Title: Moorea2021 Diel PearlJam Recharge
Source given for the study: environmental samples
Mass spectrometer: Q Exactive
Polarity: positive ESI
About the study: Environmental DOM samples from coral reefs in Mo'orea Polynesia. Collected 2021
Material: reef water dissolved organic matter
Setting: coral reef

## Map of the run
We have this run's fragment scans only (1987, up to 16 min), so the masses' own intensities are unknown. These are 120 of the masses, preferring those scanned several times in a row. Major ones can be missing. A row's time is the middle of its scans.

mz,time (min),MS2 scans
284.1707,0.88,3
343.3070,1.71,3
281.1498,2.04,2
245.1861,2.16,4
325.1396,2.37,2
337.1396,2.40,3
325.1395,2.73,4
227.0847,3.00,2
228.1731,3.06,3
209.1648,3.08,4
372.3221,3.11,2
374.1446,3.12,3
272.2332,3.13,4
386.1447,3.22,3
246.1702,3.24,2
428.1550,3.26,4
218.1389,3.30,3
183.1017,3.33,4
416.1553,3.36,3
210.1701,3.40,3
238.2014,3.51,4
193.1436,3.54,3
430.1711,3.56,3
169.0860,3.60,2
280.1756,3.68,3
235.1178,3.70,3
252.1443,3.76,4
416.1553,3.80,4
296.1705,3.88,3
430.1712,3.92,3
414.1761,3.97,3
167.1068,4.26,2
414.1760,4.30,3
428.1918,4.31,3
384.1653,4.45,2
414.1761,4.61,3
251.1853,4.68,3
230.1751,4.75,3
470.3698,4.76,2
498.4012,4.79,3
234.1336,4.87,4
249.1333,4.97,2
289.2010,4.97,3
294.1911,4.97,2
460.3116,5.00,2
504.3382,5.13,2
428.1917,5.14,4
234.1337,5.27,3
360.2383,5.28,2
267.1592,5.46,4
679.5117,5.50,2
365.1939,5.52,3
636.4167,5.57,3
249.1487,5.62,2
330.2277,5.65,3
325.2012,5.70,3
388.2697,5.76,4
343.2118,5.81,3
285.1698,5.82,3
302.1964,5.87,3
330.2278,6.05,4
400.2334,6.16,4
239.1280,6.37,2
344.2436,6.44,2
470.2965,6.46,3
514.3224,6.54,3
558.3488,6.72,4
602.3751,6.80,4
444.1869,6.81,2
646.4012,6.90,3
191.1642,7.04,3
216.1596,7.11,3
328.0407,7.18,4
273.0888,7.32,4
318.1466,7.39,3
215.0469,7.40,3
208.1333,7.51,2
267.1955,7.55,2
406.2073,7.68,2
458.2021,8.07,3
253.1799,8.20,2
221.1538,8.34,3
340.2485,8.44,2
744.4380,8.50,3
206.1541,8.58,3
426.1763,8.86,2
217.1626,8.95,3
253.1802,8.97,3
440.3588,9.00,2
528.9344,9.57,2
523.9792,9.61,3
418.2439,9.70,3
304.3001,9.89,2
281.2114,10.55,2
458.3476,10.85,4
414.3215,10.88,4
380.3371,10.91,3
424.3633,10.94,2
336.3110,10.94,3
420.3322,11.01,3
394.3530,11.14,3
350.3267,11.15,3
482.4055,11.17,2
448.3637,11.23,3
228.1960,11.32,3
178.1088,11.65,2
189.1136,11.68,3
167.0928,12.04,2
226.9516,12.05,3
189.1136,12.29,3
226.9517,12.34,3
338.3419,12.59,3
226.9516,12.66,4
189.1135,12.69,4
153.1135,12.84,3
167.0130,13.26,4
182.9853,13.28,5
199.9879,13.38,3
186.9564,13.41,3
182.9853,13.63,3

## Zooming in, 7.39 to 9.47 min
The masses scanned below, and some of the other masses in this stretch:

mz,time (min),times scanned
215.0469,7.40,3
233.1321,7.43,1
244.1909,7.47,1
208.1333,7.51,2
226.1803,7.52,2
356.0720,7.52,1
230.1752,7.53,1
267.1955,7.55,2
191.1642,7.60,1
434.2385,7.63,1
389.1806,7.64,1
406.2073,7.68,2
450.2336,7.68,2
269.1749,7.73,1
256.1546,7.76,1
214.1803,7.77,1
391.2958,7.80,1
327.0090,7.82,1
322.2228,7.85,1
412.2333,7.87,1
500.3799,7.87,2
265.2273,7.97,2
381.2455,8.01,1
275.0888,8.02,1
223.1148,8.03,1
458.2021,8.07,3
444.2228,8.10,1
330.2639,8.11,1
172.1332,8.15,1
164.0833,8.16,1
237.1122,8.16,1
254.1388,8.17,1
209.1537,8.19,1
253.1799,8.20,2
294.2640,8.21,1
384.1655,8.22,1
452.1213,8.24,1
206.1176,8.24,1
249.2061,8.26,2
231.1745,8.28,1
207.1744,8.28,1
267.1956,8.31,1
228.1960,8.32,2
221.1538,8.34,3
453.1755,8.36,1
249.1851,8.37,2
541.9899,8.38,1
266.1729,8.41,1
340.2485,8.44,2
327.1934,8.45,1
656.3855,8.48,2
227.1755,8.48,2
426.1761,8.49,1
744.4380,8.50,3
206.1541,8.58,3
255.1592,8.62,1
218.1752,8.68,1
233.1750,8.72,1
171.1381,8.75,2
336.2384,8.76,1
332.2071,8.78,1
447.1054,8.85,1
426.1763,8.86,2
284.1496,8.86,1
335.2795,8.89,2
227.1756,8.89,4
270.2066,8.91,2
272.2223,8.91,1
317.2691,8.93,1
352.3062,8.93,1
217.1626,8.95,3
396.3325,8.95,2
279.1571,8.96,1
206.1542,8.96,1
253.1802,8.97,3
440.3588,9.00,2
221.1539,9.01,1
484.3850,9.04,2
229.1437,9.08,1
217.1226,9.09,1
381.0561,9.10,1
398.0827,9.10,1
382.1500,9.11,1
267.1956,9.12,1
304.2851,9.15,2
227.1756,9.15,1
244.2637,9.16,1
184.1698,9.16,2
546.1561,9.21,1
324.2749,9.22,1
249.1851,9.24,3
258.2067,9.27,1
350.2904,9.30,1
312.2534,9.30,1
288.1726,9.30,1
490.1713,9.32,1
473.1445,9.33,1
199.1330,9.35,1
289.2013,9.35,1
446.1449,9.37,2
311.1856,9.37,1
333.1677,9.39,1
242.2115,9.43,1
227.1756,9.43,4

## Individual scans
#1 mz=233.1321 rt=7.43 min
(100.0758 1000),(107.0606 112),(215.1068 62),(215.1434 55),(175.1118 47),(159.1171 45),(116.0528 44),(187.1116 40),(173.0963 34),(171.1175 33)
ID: Ranked ion formulas (unconfirmed): C10H21N2O2S+ 0.25. Low-mass fragments fit 100.0758 C5H10NO+.

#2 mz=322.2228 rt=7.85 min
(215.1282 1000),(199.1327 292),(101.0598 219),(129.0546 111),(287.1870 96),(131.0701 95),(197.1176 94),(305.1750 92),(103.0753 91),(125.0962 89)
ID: Ion formula C15H32NO6+; adduct and structure open. Some main peaks are unassigned, so the spectrum may be mixed.

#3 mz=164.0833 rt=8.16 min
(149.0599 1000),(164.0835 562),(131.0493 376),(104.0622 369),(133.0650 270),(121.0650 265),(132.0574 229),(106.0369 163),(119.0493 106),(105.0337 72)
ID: Precursor ion composition C10H12O2+; no structure assigned.
Annotated peaks: 104.0622 C8H8+•; 105.0337 C7H5O+; 119.0493 C8H7O+; 121.0650 C8H9O+; 131.0493 C9H7O+; 132.0574 C9H8O+•; 133.0650 C9H9O+; 149.0599 C9H9O2+; 164.0835 C10H12O2+ (precursor)

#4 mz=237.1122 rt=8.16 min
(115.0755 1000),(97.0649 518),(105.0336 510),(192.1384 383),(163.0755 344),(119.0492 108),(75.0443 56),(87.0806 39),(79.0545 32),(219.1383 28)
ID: Likely formula C13H16O4 ([M+H]+, ion C13H17O4+). (p = 0.98). Likely class: Benzene and substituted derivatives.
Annotated peaks: 75.0443 C3H7O2+; 97.0649 C6H9O+; 105.0336 C7H5O+; 115.0755 C6H11O2+; 119.0492 C8H7O+; 163.0755 C10H11O2+

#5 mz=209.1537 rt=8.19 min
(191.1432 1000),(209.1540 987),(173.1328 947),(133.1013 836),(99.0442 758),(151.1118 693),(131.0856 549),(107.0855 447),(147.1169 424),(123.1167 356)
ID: Ion formula C13H21O2+; adduct and structure open. (p = 1.00).
Annotated peaks: 99.0442 C5H7O2+; 107.0855 C8H11+; 123.1167 C9H15+; 131.0856 C10H11+; 133.1013 C10H13+; 147.1169 C11H15+; 151.1118 C10H15O+; 173.1328 C13H17+; 191.1432 C13H19O+; 209.1540 C13H21O2+ (precursor)

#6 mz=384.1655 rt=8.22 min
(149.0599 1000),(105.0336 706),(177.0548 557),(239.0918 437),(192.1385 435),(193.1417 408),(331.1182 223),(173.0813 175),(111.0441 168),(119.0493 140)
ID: Ion formula C18H26NO8+; adduct and structure open. (p = 0.99).
Annotated peaks: 105.0336 C7H5O+; 111.0441 C6H7O2+; 119.0493 C8H7O+; 149.0599 C9H9O2+; 173.0813 C8H13O4+; 177.0548 C10H9O3+; 192.1385 C12H18NO+; 239.0918 C12H15O5+; 331.1182 C18H19O6+

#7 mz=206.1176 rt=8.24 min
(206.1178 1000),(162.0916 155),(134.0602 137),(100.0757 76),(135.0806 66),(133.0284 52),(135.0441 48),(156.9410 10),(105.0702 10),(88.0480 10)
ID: Ion formula C12H16NO2+; adduct and structure open. (p = 1.00).
Annotated peaks: 100.0757 C5H10NO+; 105.0702 C8H9+; 133.0284 C8H5O2+; 134.0602 C8H8NO+; 135.0441 C8H7O2+; 135.0806 C9H11O+; 162.0916 C10H12NO+; 206.1178 C12H16NO2+ (precursor)

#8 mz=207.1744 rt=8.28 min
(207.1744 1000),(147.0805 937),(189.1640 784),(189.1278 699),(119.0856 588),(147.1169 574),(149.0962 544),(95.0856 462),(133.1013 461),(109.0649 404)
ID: Ion formula C14H23O+; adduct and structure open. (p = 1.00).
Annotated peaks: 95.0856 C7H11+; 109.0649 C7H9O+; 119.0856 C9H11+; 133.1013 C10H13+; 147.1169 C11H15+; 149.0962 C10H13O+; 189.1640 C14H21+; 207.1744 C14H23O+ (precursor)

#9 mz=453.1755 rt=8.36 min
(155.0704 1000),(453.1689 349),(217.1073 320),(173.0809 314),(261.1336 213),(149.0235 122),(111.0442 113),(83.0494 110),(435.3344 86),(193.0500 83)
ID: Tentative composition C22H29O10+. (p = 0.85). Likely class: Carboxylic acids and derivatives.
Annotated peaks: 83.0494 C5H7O+; 111.0442 C6H7O2+; 149.0235 C8H5O3+; 155.0704 C8H11O3+; 173.0809 C8H13O4+; 193.0500 C10H9O4+; 217.1073 C10H17O5+; 261.1336 C12H21O6+

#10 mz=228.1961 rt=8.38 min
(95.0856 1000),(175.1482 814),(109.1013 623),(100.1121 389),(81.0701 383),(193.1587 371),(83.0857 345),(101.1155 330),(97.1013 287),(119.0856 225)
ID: Ion formula C13H26NO2+; adduct and structure open. (p = 1.00). Likely class: Fatty Acyls.
Annotated peaks: 81.0701 C6H9+; 83.0857 C6H11+; 95.0856 C7H11+; 97.1013 C7H13+; 100.1121 C6H14N+; 109.1013 C8H13+; 119.0856 C9H11+; 175.1482 C13H19+; 193.1587 C13H21O+

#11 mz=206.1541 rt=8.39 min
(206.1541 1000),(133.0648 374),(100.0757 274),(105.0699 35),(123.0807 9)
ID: Likely formula C13H19NO ([M+H]+, ion C13H20NO+). (p = 0.99). Likely class: Benzene and substituted derivatives.
Annotated peaks: 100.0757 C5H10NO+; 105.0699 C8H9+; 133.0648 C9H9O+; 206.1541 C13H20NO+ (precursor)

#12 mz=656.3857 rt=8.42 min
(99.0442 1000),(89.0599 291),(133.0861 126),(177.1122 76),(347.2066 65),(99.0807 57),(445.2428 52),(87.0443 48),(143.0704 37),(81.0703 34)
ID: Likely formula C30H54O14 ([M+NH4]+, ion C30H58NO14+). (p = 0.98). Likely class: Carboxylic acids and derivatives.
Annotated peaks: 87.0443 C4H7O2+; 89.0599 C4H9O2+; 99.0442 C5H7O2+; 99.0807 C6H11O+; 133.0861 C6H13O3+; 177.1122 C8H17O4+; 347.2066 C17H31O7+

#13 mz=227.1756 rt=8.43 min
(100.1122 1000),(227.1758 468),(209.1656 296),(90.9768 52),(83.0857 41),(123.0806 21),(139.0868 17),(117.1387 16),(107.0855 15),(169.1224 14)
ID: Ion formula C12H23N2O2+; adduct and structure open. (p = 1.00).
Annotated peaks: 83.0857 C6H11+; 100.1122 C6H14N+; 209.1656 C12H21N2O+; 227.1758 C12H23N2O2+ (precursor)

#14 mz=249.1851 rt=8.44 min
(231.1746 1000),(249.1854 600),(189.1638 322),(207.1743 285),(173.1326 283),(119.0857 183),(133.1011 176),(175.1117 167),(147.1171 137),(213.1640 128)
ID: Ion formula C16H25O2+; adduct and structure open. (p = 1.00).
Annotated peaks: 119.0857 C9H11+; 133.1011 C10H13+; 147.1171 C11H15+; 173.1326 C13H17+; 175.1117 C12H15O+; 189.1638 C14H21+; 207.1743 C14H23O+; 213.1640 C16H21+; 231.1746 C16H23O+; 249.1854 C16H25O2+ (precursor)

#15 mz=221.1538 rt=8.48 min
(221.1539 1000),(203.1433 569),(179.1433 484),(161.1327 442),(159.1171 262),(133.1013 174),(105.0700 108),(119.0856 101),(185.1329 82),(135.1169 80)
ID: Ion formula C14H21O2+; adduct and structure open. Possibly formed in the source. (p = 0.99).
Annotated peaks: 105.0700 C8H9+; 119.0856 C9H11+; 133.1013 C10H13+; 135.1169 C10H15+; 159.1171 C12H15+; 161.1327 C12H17+; 179.1433 C12H19O+; 185.1329 C14H17+; 203.1433 C14H19O+; 221.1539 C14H21O2+ (precursor)

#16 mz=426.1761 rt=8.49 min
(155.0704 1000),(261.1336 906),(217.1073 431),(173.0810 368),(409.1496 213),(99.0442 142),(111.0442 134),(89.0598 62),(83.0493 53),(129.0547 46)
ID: Likely formula C20H24O9 ([M+NH4]+, ion C20H28NO9+). (p = 0.99). Likely class: Carboxylic acids and derivatives.
Annotated peaks: 83.0493 C5H7O+; 89.0598 C4H9O2+; 99.0442 C5H7O2+; 111.0442 C6H7O2+; 129.0547 C6H9O3+; 155.0704 C8H11O3+; 173.0810 C8H13O4+; 217.1073 C10H17O5+; 261.1336 C12H21O6+; 409.1496 C20H25O9+
Chance of each structure for C20H24O9 [M+NH4]+: O=C1CCCCC(=O)OCCOC(=O)c2ccccc2C(=O)OCCOCCO1, p=42%; O=C1CCCCC(=O)OCCOC(=O)c2cccc(c2)C(=O)OCCOCCO1, p=12%; not listed, p=46%

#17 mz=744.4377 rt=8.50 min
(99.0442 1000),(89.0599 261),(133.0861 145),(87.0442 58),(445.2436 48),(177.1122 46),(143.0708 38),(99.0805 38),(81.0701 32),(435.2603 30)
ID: Likely formula C34H62O16 ([M+NH4]+, ion C34H66NO16+). (p = 0.99).
Annotated peaks: 87.0442 C4H7O2+; 89.0599 C4H9O2+; 99.0442 C5H7O2+; 133.0861 C6H13O3+; 177.1122 C8H17O4+

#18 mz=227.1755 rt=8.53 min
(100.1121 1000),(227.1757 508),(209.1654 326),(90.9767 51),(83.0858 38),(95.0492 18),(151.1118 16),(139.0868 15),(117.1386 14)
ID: Ion formula C12H23N2O2+; adduct and structure open. (p = 1.00).
Annotated peaks: 100.1121 C6H14N+; 209.1654 C12H21N2O+; 227.1757 C12H23N2O2+ (precursor)

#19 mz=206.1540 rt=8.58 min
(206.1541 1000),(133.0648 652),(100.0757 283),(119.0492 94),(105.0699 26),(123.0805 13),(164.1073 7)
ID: Likely formula C13H19NO ([M+H]+, ion C13H20NO+). (p = 0.99). Likely class: Benzene and substituted derivatives.
Annotated peaks: 100.0757 C5H10NO+; 119.0492 C8H7O+; 133.0648 C9H9O+; 206.1541 C13H20NO+ (precursor)

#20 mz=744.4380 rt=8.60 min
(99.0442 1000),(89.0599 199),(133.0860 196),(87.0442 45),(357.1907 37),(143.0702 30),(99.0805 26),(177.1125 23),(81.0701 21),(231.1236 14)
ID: Likely formula C34H62O16 ([M+NH4]+, ion C34H66NO16+). (p = 0.99).
Annotated peaks: 87.0442 C4H7O2+; 89.0599 C4H9O2+; 99.0442 C5H7O2+; 133.0860 C6H13O3+

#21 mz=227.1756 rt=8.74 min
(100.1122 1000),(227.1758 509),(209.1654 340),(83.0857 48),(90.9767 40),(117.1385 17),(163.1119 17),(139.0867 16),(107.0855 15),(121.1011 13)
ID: Ion formula C12H23N2O2+; adduct and structure open. (p = 1.00).
Annotated peaks: 83.0857 C6H11+; 100.1122 C6H14N+; 209.1654 C12H21N2O+; 227.1758 C12H23N2O2+ (precursor)

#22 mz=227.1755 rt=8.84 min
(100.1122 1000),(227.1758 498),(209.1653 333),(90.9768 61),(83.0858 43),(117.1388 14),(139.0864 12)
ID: Ion formula C12H23N2O2+; adduct and structure open. (p = 1.00).
Annotated peaks: 83.0858 C6H11+; 100.1122 C6H14N+; 209.1653 C12H21N2O+; 227.1758 C12H23N2O2+ (precursor)

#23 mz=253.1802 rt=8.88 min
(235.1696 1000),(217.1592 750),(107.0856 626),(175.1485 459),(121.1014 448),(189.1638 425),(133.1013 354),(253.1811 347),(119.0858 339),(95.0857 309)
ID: Ion formula C15H25O3+; adduct and structure open. (p = 1.00).
Annotated peaks: 95.0857 C7H11+; 107.0856 C8H11+; 119.0858 C9H11+; 121.1014 C9H13+; 133.1013 C10H13+; 175.1485 C13H19+; 189.1638 C14H21+; 217.1592 C15H21O+; 235.1696 C15H23O2+; 253.1811 C15H25O3+ (precursor)

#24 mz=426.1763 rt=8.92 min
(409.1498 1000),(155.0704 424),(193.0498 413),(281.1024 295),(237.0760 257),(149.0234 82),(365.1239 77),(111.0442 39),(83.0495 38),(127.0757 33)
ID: Likely formula C20H24O9 ([M+NH4]+, ion C20H28NO9+). (p = 0.94). Likely class: Carboxylic acids and derivatives.
Annotated peaks: 149.0234 C8H5O3+; 155.0704 C8H11O3+; 193.0498 C10H9O4+; 237.0760 C12H13O5+; 281.1024 C14H17O6+; 365.1239 C18H21O8+; 409.1498 C20H25O9+
Chance of each structure for C20H24O9 [M+NH4]+: O=C1CCCCC(=O)OCCOC(=O)c2cccc(c2)C(=O)OCCOCCO1, p=10%; O=C1CCCCC(=O)OCCOC(=O)c2ccccc2C(=O)OCCOCCO1, p=5%; not listed, p=85%

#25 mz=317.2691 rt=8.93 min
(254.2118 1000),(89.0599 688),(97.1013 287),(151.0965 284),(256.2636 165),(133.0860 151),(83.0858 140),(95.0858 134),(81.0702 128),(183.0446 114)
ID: Ion formula C18H37O4+; adduct and structure open. (p = 0.91).
Annotated peaks: 81.0702 C6H9+; 83.0858 C6H11+; 95.0858 C7H11+; 97.1013 C7H13+; 151.0965 C6H15O4+

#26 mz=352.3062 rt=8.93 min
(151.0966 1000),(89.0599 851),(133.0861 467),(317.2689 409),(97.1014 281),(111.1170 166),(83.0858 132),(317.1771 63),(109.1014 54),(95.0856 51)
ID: Likely formula C18H38O5 ([M+NH4]+, ion C18H42NO5+). (p = 0.99).
Annotated peaks: 83.0858 C6H11+; 95.0856 C7H11+; 97.1014 C7H13+; 109.1014 C8H13+; 111.1170 C8H15+; 151.0966 C6H15O4+; 317.2689 C18H37O4+
Chance of each structure for C18H38O5 [M+NH4]+: 1-[2-[2-(2-hydroxyethoxy)ethoxy]ethoxy]dodecan-2-ol, CCCCCCCCCCC(O)COCCOCCOCCO, p=11%; 12-[2-[2-(2-hydroxyethoxy)ethoxy]ethoxy]dodecan-1-ol, OCCCCCCCCCCCCOCCOCCOCCO, p=3%; not listed, p=86%

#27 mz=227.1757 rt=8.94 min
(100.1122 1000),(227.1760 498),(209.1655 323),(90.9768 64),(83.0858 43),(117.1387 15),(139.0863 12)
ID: Ion formula C12H23N2O2+; adduct and structure open. (p = 1.00).
Annotated peaks: 83.0858 C6H11+; 100.1122 C6H14N+; 209.1655 C12H21N2O+; 227.1760 C12H23N2O2+ (precursor)

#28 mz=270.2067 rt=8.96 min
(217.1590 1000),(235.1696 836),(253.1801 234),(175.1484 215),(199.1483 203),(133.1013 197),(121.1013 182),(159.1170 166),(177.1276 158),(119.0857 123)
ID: Likely formula C15H24O3 ([M+NH4]+, ion C15H28NO3+). (p = 1.00).
Annotated peaks: 119.0857 C9H11+; 121.1013 C9H13+; 133.1013 C10H13+; 159.1170 C12H15+; 175.1484 C13H19+; 177.1276 C12H17O+; 199.1483 C15H19+; 217.1590 C15H21O+; 235.1696 C15H23O2+; 253.1801 C15H25O3+

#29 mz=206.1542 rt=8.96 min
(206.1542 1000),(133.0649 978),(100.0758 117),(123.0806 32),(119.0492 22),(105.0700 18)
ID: Likely formula C13H19NO ([M+H]+, ion C13H20NO+). (p = 0.99). Likely class: Benzene and substituted derivatives.
Annotated peaks: 100.0758 C5H10NO+; 133.0649 C9H9O+; 206.1542 C13H20NO+ (precursor)

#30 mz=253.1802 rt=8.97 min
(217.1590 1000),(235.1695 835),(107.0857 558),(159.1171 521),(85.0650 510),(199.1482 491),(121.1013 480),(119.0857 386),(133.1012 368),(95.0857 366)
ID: Elutes with scan 28, and together they fit one molecule, C15H24O3, as [M+NH4]+ there and [M+H]+ here. The ion is then C15H25O3+.
Annotated peaks: 85.0650 C5H9O+; 95.0857 C7H11+; 107.0857 C8H11+; 119.0857 C9H11+; 121.1013 C9H13+; 133.1012 C10H13+; 159.1171 C12H15+; 199.1482 C15H19+; 217.1590 C15H21O+; 235.1695 C15H23O2+

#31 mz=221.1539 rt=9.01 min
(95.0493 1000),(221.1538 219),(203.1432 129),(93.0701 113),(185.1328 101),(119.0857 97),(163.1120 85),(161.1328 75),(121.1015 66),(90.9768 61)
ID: Ion formula C14H21O2+; adduct and structure open. (p = 1.00).
Annotated peaks: 93.0701 C7H9+; 95.0493 C6H7O+; 119.0857 C9H11+; 121.1015 C9H13+; 161.1328 C12H17+; 163.1120 C11H15O+; 185.1328 C14H17+; 203.1432 C14H19O+; 221.1538 C14H21O2+ (precursor)

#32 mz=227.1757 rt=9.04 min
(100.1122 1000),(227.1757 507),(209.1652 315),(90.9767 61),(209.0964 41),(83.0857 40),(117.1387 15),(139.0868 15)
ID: Ion formula C12H23N2O2+; adduct and structure open. (p = 1.00).
Annotated peaks: 100.1122 C6H14N+; 209.1652 C12H21N2O+; 227.1757 C12H23N2O2+ (precursor)

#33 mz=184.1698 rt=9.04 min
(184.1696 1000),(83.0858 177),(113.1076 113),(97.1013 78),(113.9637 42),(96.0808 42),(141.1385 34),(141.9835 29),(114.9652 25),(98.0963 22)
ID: Ion formula C11H22NO+; adduct and structure open. (p = 0.99).
Annotated peaks: 83.0858 C6H11+; 96.0808 C6H10N+; 97.1013 C7H13+; 98.0963 C6H12N+; 184.1696 C11H22NO+ (precursor)

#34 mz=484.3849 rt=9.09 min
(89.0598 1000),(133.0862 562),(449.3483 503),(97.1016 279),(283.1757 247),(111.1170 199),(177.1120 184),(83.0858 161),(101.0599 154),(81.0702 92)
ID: Likely formula C24H50O8 ([M+NH4]+, ion C24H54NO8+). (p = 0.99).
Annotated peaks: 81.0702 C6H9+; 83.0858 C6H11+; 89.0598 C4H9O2+; 97.1016 C7H13+; 101.0599 C5H9O2+; 111.1170 C8H15+; 133.0862 C6H13O3+; 177.1120 C8H17O4+; 283.1757 C12H27O7+; 449.3483 C24H49O7+
Chance of each structure for C24H50O8 [M+NH4]+: CCCCCCCCCCC(O)COCCOCCOCCOCCOCCOCCO, p=48%; OCCCCCCCCCCCCOCCOCCOCCOCCOCCOCCO, p=4%; not listed, p=48%

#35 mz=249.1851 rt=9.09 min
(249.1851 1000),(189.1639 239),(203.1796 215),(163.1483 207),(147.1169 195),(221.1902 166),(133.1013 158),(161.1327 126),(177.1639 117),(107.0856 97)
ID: Ion formula C16H25O2+; adduct and structure open. (p = 1.00).
Annotated peaks: 107.0856 C8H11+; 133.1013 C10H13+; 147.1169 C11H15+; 161.1327 C12H17+; 163.1483 C12H19+; 177.1639 C13H21+; 189.1639 C14H21+; 203.1796 C15H23+; 221.1902 C15H25O+; 249.1851 C16H25O2+ (precursor)

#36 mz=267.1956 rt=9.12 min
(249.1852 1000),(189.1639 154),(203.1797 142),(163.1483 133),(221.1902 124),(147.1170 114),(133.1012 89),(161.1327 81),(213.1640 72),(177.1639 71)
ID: Likely formula C16H26O3 ([M+H]+, ion C16H27O3+). (p = 0.96).
Annotated peaks: 133.1012 C10H13+; 147.1170 C11H15+; 161.1327 C12H17+; 163.1483 C12H19+; 177.1639 C13H21+; 189.1639 C14H21+; 203.1797 C15H23+; 213.1640 C16H21+; 221.1902 C15H25O+; 249.1852 C16H25O2+

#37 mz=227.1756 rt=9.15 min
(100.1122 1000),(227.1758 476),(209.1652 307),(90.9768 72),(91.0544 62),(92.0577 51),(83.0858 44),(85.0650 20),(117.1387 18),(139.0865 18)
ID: Ion formula C12H23N2O2+; adduct and structure open. (p = 1.00).
Annotated peaks: 83.0858 C6H11+; 91.0544 C7H7+; 100.1122 C6H14N+; 209.1652 C12H21N2O+; 227.1758 C12H23N2O2+ (precursor)

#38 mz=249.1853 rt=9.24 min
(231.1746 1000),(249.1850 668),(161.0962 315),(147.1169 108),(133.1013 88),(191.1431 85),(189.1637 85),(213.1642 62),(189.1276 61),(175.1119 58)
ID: Likely formula C16H24O2 ([M+H]+, ion C16H25O2+). (p = 0.83).
Annotated peaks: 133.1013 C10H13+; 147.1169 C11H15+; 161.0962 C11H13O+; 175.1119 C12H15O+; 189.1276 C13H17O+; 189.1637 C14H21+; 191.1431 C13H19O+; 213.1642 C16H21+; 231.1746 C16H23O+; 249.1850 C16H25O2+ (precursor)

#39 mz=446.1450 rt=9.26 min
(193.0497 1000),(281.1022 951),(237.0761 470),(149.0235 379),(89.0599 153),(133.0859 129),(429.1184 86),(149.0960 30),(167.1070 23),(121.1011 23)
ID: Likely formula C22H20O9 ([M+NH4]+, ion C22H24NO9+). (p = 0.99). Likely class: Carboxylic acids and derivatives.
Annotated peaks: 89.0599 C4H9O2+; 133.0859 C6H13O3+; 149.0235 C8H5O3+; 193.0497 C10H9O4+; 237.0761 C12H13O5+; 281.1022 C14H17O6+; 429.1184 C22H21O9+
Chance of each structure for C22H20O9 [M+NH4]+: O=C1OCCOCCOC(=O)c2ccccc2C(=O)OCCOC(=O)c2ccccc21, p=46%; O=C1OCCOCCOC(=O)c2ccc(cc2)C(=O)OCCOC(=O)c2ccc1cc2, p=20%; not listed, p=34%

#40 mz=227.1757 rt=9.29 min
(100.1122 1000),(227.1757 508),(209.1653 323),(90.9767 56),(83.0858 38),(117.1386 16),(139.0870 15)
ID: Ion formula C12H23N2O2+; adduct and structure open. (p = 1.00).
Annotated peaks: 100.1122 C6H14N+; 209.1653 C12H21N2O+; 227.1757 C12H23N2O2+ (precursor)

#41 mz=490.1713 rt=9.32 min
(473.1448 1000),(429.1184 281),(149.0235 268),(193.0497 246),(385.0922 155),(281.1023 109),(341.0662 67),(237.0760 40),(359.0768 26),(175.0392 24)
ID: Likely formula C24H24O10 ([M+NH4]+, ion C24H28NO10+). (p = 0.99). Likely class: Carboxylic acids and derivatives.
Annotated peaks: 149.0235 C8H5O3+; 193.0497 C10H9O4+; 237.0760 C12H13O5+; 281.1023 C14H17O6+; 341.0662 C18H13O7+; 385.0922 C20H17O8+; 429.1184 C22H21O9+; 473.1448 C24H25O10+
Chance of each structure for C24H24O10 [M+NH4]+: O=C1OCCOCCOC(=O)c2ccc(cc2)C(=O)OCCOCCOC(=O)c2ccc1cc2, p=22%; O=C1OCCOCCOC(=O)c2cccc(c2)C(=O)OCCOCCOC(=O)c2cccc1c2, p=13%; O=C1OCCOCCOC(=O)c2ccccc2C(=O)OCCOCCOC(=O)c2ccccc21, p=5%; not listed, p=60%

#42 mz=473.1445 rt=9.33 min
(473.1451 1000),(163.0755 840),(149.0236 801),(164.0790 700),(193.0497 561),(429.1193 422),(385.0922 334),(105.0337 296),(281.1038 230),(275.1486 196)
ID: Elutes with scan 41, and the two masses fit one molecule, C24H24O10, as [M+NH4]+ there and [M+H]+ here. Tentatively O=C1OCCOCCOC(=O)c2ccc(cc2)C(=O)OCCOCCOC(=O)c2ccc1cc2 or a related isomer (C24H24O10, [M+H]+). (p = 0.51). Likely class: Carboxylic acids and derivatives.
Annotated peaks: 105.0337 C7H5O+; 149.0236 C8H5O3+; 163.0755 C10H11O2+; 193.0497 C10H9O4+; 385.0922 C20H17O8+; 429.1193 C22H21O9+; 473.1451 C24H25O10+ (precursor)
Chance of each structure for C24H24O10 [M+H]+: O=C1OCCOCCOC(=O)c2ccc(cc2)C(=O)OCCOCCOC(=O)c2ccc1cc2, p=26%; O=C1OCCOCCOC(=O)c2ccccc2C(=O)OCCOCCOC(=O)c2ccccc21, p=6%; not listed, p=68%

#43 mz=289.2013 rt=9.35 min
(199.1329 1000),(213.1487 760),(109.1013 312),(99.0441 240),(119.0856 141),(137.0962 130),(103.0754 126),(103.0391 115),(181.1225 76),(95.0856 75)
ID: Likely formula C15H28O5 ([M+H]+, ion C15H29O5+). (p = 0.94).
Annotated peaks: 95.0856 C7H11+; 99.0441 C5H7O2+; 103.0391 C4H7O3+; 103.0754 C5H11O2+; 109.1013 C8H13+; 119.0856 C9H11+; 137.0962 C9H13O+; 199.1329 C11H19O3+; 213.1487 C12H21O3+

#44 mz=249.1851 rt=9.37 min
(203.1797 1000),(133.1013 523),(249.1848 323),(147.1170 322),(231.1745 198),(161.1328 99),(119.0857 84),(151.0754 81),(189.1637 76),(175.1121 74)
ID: Likely formula C16H24O2 ([M+H]+, ion C16H25O2+). (p = 0.87).
Annotated peaks: 119.0857 C9H11+; 133.1013 C10H13+; 147.1170 C11H15+; 151.0754 C9H11O2+; 161.1328 C12H17+; 175.1121 C12H15O+; 189.1637 C14H21+; 203.1797 C15H23+; 231.1745 C16H23O+; 249.1848 C16H25O2+ (precursor)

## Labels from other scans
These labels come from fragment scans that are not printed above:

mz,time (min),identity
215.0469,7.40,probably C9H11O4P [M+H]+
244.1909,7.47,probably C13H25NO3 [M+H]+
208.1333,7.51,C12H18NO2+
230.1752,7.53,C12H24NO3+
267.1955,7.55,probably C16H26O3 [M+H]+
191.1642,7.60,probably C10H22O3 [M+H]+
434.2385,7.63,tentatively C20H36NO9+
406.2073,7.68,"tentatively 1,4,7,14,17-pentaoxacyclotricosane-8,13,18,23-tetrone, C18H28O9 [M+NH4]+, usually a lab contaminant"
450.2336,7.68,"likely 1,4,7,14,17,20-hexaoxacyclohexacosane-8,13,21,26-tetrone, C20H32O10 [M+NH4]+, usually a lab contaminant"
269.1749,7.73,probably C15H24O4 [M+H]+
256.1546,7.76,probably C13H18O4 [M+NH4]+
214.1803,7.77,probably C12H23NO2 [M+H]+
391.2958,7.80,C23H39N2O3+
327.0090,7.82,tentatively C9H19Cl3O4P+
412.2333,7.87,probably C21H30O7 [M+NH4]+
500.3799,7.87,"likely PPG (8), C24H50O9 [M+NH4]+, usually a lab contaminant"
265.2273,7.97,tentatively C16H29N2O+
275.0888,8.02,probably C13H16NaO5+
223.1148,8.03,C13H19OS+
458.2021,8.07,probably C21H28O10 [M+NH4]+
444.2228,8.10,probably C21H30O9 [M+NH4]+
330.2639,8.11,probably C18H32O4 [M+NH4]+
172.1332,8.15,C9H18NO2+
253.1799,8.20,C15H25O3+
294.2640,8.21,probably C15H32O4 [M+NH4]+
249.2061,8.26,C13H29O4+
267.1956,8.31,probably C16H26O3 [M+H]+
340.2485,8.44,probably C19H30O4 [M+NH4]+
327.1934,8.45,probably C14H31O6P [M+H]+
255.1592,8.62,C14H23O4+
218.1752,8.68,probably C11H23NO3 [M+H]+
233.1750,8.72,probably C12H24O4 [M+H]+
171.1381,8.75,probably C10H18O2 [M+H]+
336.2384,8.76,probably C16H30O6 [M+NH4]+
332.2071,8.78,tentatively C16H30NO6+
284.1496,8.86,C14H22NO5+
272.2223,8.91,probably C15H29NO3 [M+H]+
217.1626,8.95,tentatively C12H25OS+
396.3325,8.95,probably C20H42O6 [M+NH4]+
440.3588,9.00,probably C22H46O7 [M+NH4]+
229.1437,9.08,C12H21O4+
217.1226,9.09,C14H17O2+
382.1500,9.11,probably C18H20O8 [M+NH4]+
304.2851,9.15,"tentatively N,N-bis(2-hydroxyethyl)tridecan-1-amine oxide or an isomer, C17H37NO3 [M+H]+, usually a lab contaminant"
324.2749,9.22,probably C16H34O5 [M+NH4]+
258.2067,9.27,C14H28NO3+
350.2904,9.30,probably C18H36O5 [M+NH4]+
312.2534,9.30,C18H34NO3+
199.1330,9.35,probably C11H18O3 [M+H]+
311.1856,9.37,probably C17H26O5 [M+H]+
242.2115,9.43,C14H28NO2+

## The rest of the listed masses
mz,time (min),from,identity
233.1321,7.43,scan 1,no label
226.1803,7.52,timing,probably [M+H-H2O]+ of the molecule that gives 244.1909 (C13H25NO3)
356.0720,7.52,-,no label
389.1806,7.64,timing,"probably [M+H]+ of the molecule that gives 406.2073 (C18H28O9), usually a lab contaminant"
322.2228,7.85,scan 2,probably C15H32NO6+ (the spectrum may be mixed)
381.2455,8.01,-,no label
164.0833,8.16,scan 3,C10H12O2+
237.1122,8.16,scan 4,probably C13H16O4 [M+H]+
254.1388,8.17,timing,probably [M+NH4]+ of the molecule that gives 237.1122 (C13H16O4)
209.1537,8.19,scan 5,C13H21O2+
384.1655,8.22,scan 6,C18H26NO8+
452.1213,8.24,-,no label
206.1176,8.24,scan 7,C12H16NO2+
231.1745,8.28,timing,probably [M+H-2H2O]+ of the molecule that gives 267.1956 (C16H26O3)
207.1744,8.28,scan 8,C14H23O+
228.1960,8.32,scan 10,C13H26NO2+
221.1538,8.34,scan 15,C14H21O2+
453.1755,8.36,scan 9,tentatively C22H29O10+
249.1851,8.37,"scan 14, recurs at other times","C16H25O2+ (perhaps background, or a peak's tail)"
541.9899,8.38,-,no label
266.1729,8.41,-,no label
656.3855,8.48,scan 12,"probably C30H54O14 [M+NH4]+, in a PEG-type series, so probably a contaminant"
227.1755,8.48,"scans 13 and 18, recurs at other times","C12H23N2O2+ (perhaps background, or a peak's tail)"
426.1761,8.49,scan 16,probably C20H24O9 [M+NH4]+
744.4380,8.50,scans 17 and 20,"probably C34H62O16 [M+NH4]+, in a PEG-type series, so probably a contaminant"
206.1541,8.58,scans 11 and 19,probably C13H19NO [M+H]+
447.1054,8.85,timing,probably [M+K]+ of the molecule that gives 426.1763 (C20H24O9)
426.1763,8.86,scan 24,probably C20H24O9 [M+NH4]+
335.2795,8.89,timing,probably [M+H]+ of the molecule that gives 352.3062 (C18H38O5)
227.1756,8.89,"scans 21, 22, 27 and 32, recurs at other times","C12H23N2O2+ (perhaps background, or a peak's tail)"
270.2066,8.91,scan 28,probably C15H24O3 [M+NH4]+
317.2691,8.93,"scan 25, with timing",probably [M+H-H2O]+ of the molecule that gives 352.3062 (C18H38O5)
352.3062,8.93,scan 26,probably C18H38O5 [M+NH4]+
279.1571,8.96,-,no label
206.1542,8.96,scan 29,probably C13H19NO [M+H]+
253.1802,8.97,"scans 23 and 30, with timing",probably [M+H]+ of the molecule that gives 270.2066 (C15H24O3)
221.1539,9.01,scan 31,C14H21O2+
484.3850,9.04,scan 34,probably C24H50O8 [M+NH4]+
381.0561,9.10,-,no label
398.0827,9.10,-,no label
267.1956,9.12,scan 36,probably C16H26O3 [M+H]+
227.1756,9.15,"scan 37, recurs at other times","C12H23N2O2+ (perhaps background, or a peak's tail)"
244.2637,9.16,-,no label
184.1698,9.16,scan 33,C11H22NO+
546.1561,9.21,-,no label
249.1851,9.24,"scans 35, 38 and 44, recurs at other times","probably C16H24O2 [M+H]+ (perhaps background, or a peak's tail)"
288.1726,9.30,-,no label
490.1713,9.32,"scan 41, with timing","probably [M+NH4]+ of the molecule that gives 473.1445 (C24H24O10), usually a lab contaminant"
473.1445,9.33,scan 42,"tentatively O=C1OCCOCCOC(=O)c2ccc(cc2)C(=O)OCCOCCOC(=O)c2ccc1cc2 or an isomer, C24H24O10 [M+H]+, usually a lab contaminant"
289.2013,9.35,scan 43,probably C15H28O5 [M+H]+
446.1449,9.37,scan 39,probably C22H20O9 [M+NH4]+
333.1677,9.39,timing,probably [M+Na]+ of the molecule that gives 311.1856 (C17H26O5)
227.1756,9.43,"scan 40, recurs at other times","C12H23N2O2+ (perhaps background, or a peak's tail)"

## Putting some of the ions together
- At 7.47 min, 2 masses probably come from one molecule, C13H25NO3: 244.1909 [M+H]+ and 226.1803 [M+H-H2O]+.
- At 7.68 min, 2 masses probably come from one molecule, tentatively 1,4,7,14,17-pentaoxacyclotricosane-8,13,18,23-tetrone (C18H28O9), usually a lab contaminant: 406.2073 [M+NH4]+ and 389.1806 [M+H]+.
- At 8.16 min, 2 masses probably come from one molecule, C13H16O4: 237.1122 [M+H]+ and 254.1388 [M+NH4]+.
- At 8.31 min, 2 masses probably come from one molecule, C16H26O3: 267.1956 [M+H]+ and 231.1745 [M+H-2H2O]+.
- At 8.86 min, 2 masses probably come from one molecule, C20H24O9: 426.1763 [M+NH4]+ and 447.1054 [M+K]+.
- At 8.91 min, 2 masses probably come from one molecule, C15H24O3: 270.2066 [M+NH4]+ and 253.1802 [M+H]+.
- At 8.93 min, 3 masses probably come from one molecule, C18H38O5: 352.3062 [M+NH4]+, 335.2795 [M+H]+ and 317.2691 [M+H-H2O]+.
- At 9.33 min, 2 masses probably come from one molecule, tentatively O=C1OCCOCCOC(=O)c2ccc(cc2)C(=O)OCCOCCOC(=O)c2ccc1cc2 or an isomer (C24H24O10), usually a lab contaminant: 473.1445 [M+H]+ and 490.1713 [M+NH4]+.
- At 9.37 min, 2 masses probably come from one molecule, C17H26O5: 311.1856 [M+H]+ and 333.1677 [M+Na]+.